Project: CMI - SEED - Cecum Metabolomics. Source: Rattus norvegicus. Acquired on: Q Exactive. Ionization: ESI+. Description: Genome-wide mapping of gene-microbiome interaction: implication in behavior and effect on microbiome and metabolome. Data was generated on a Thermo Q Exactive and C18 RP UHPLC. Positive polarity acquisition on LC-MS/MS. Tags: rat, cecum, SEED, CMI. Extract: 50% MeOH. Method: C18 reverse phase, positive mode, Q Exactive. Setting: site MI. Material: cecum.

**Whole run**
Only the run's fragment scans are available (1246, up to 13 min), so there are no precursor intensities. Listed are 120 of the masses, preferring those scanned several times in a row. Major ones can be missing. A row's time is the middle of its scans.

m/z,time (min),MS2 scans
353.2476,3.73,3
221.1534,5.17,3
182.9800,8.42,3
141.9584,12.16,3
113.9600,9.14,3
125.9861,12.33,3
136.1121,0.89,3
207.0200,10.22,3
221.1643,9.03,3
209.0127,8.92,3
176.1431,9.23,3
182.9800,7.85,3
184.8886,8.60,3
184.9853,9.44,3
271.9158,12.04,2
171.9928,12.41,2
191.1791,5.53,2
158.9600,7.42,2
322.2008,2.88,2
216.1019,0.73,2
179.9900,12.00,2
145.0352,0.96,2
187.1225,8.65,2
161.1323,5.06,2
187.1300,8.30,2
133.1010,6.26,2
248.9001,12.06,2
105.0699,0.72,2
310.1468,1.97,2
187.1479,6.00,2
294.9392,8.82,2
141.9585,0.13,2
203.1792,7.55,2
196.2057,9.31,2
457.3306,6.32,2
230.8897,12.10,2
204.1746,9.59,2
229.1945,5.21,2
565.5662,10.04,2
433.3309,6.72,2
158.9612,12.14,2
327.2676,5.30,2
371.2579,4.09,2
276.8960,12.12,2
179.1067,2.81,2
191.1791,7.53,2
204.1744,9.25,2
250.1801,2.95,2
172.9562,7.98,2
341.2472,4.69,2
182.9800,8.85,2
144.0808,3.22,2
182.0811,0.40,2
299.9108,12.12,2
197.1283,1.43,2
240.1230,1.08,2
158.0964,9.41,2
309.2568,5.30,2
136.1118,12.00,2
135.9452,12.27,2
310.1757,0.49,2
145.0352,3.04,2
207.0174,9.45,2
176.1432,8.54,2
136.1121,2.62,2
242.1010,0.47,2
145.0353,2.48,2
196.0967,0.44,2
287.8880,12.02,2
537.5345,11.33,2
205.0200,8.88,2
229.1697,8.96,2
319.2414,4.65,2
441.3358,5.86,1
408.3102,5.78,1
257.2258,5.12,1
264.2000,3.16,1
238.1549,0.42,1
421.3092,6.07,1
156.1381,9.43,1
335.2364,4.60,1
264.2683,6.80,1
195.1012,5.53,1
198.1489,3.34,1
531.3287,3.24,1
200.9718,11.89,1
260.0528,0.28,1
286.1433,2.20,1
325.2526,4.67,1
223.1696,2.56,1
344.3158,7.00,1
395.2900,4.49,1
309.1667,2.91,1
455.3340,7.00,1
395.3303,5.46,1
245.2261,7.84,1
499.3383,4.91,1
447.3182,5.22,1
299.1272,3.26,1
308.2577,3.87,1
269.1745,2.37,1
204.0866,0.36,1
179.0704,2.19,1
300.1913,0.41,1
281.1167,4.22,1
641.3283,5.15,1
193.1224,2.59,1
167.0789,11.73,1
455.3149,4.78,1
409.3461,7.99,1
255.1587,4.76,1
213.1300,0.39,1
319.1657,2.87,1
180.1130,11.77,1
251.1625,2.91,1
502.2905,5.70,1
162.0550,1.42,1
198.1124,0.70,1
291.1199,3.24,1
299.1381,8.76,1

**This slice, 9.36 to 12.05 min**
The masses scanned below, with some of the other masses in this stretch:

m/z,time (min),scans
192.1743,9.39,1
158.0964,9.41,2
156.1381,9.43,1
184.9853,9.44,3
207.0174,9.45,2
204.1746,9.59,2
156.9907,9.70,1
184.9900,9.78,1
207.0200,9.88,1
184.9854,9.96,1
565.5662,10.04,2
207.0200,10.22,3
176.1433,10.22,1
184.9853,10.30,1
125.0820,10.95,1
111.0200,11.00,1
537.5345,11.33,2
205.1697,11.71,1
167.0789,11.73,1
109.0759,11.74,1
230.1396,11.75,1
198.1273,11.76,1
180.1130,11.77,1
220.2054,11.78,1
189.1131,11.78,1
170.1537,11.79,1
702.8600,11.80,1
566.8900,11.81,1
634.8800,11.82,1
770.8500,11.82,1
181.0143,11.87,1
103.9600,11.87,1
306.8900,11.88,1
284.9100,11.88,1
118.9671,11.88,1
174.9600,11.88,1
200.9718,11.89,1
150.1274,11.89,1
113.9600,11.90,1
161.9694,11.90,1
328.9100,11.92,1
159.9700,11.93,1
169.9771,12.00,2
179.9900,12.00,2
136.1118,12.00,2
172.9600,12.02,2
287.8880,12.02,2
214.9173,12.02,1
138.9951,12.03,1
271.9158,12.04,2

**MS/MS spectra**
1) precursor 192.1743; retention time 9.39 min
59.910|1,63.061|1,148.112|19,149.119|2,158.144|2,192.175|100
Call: Ion formula C13H22N+; adduct and structure open.
Fragment ions:
148.112: C10H14N+
149.119: C10H15N+•
192.175: C13H22N+ (precursor)

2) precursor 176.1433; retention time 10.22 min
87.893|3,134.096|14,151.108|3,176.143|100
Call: Ion formula C12H18N+; adduct and structure open.
Fragment ions:
134.096: C9H12N+
176.143: C12H18N+ (precursor)

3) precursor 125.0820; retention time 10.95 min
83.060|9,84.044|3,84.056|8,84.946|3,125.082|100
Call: Ion formula C5H9N4+; adduct and structure open.
Fragment ions:
83.060: C4H7N2+
84.056: C3H6N3+
125.082: C5H9N4+ (precursor)

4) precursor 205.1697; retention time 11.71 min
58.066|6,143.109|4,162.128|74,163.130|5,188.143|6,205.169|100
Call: C13H21N2+; most likely C13H20N2 as [M+H]+. No structure assigned.
Fragment ions:
58.066: C3H8N+
162.128: C11H16N+
188.143: C13H18N+
205.169: C13H21N2+ (precursor)

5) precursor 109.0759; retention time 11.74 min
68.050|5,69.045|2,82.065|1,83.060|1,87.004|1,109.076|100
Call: Ion formula C6H9N2+; adduct and structure open.
Fragment ions:
68.050: C4H6N+
69.045: C3H5N2+
82.065: C5H8N+
83.060: C4H7N2+
109.076: C6H9N2+ (precursor)

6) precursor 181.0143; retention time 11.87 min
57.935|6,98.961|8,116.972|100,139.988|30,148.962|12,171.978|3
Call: Likely inorganic or metal-containing ion.

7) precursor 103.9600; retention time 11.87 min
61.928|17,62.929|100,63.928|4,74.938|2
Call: Likely inorganic or metal-containing ion.

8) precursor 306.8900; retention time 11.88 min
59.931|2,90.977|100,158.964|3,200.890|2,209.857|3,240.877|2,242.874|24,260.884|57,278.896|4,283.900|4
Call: Likely inorganic or metal-containing ion.

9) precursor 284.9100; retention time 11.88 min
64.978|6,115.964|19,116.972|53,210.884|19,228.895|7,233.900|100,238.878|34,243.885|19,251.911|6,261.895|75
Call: Likely inorganic or metal-containing ion.

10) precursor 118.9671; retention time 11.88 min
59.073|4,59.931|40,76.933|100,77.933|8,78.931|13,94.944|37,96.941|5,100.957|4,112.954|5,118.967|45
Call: Likely inorganic or metal-containing ion.

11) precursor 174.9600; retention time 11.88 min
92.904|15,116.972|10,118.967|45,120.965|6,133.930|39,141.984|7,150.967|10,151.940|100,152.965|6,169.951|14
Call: Likely inorganic or metal-containing ion.

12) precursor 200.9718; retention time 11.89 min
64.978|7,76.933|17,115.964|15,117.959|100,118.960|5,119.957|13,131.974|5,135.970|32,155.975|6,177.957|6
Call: Likely inorganic or metal-containing ion.

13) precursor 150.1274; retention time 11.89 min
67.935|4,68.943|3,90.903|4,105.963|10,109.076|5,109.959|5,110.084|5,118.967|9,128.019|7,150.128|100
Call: Ion formula probably C10H16N+.

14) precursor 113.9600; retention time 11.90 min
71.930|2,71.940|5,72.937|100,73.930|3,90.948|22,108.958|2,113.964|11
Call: Likely inorganic or metal-containing ion.

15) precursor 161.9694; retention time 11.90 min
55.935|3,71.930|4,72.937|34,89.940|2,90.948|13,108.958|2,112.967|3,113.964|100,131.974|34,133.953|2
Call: Likely inorganic or metal-containing ion.

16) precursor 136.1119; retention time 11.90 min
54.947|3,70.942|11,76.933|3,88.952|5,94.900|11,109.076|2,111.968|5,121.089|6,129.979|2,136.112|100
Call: Ion formula probably C9H14N+.

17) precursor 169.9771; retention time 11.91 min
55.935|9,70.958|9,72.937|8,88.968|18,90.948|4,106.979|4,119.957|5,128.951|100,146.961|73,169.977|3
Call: Likely inorganic or metal-containing ion.

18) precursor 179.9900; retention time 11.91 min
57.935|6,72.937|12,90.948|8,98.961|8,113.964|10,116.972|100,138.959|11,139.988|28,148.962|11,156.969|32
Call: Likely inorganic or metal-containing ion.

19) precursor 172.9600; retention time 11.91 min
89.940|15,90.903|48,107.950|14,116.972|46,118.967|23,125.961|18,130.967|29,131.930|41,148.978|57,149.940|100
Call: Likely inorganic or metal-containing ion.

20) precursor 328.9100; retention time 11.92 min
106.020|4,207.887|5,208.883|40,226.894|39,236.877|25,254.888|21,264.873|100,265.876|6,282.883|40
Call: Likely inorganic or metal-containing ion.

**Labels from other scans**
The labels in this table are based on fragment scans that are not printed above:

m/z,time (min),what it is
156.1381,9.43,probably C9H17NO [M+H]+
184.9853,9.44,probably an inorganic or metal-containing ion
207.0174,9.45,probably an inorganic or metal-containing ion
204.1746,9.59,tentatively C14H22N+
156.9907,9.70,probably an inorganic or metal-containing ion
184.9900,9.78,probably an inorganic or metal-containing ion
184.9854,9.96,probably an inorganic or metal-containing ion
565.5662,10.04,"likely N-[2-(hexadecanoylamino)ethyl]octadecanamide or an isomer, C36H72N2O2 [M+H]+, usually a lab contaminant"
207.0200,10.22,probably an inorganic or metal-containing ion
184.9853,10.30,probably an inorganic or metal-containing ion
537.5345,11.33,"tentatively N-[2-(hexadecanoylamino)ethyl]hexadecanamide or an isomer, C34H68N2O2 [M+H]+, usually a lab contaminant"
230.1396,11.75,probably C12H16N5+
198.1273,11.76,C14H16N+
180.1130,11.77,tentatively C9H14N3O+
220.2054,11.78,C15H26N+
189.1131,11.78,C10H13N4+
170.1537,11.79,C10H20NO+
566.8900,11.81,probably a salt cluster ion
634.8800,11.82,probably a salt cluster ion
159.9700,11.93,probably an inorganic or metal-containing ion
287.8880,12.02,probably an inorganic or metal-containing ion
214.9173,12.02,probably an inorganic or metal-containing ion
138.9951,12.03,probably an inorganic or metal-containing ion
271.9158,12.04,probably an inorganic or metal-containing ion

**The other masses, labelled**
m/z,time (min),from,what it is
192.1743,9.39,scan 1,C13H22N+
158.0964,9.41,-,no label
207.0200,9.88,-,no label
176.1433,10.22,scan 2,C12H18N+
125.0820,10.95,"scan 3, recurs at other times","C5H9N4+ (perhaps background, or a peak's tail)"
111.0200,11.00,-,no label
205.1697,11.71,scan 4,probably C13H20N2 [M+H]+
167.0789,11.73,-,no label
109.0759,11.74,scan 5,C6H9N2+
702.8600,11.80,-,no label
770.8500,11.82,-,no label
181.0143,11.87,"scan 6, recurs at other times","probably an inorganic or metal-containing ion (perhaps background, or a peak's tail)"
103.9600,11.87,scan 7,probably an inorganic or metal-containing ion
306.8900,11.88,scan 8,probably an inorganic or metal-containing ion
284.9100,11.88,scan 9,probably an inorganic or metal-containing ion
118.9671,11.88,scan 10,probably an inorganic or metal-containing ion
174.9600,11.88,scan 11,probably an inorganic or metal-containing ion
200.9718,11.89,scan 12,probably an inorganic or metal-containing ion
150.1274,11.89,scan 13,tentatively C10H16N+
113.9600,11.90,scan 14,probably an inorganic or metal-containing ion
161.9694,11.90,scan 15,probably an inorganic or metal-containing ion
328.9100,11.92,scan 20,probably an inorganic or metal-containing ion
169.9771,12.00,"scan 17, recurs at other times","probably an inorganic or metal-containing ion (perhaps background, or a peak's tail)"
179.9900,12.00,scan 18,probably an inorganic or metal-containing ion
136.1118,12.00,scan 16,tentatively C9H14N+
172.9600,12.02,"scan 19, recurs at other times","probably an inorganic or metal-containing ion (perhaps background, or a peak's tail)"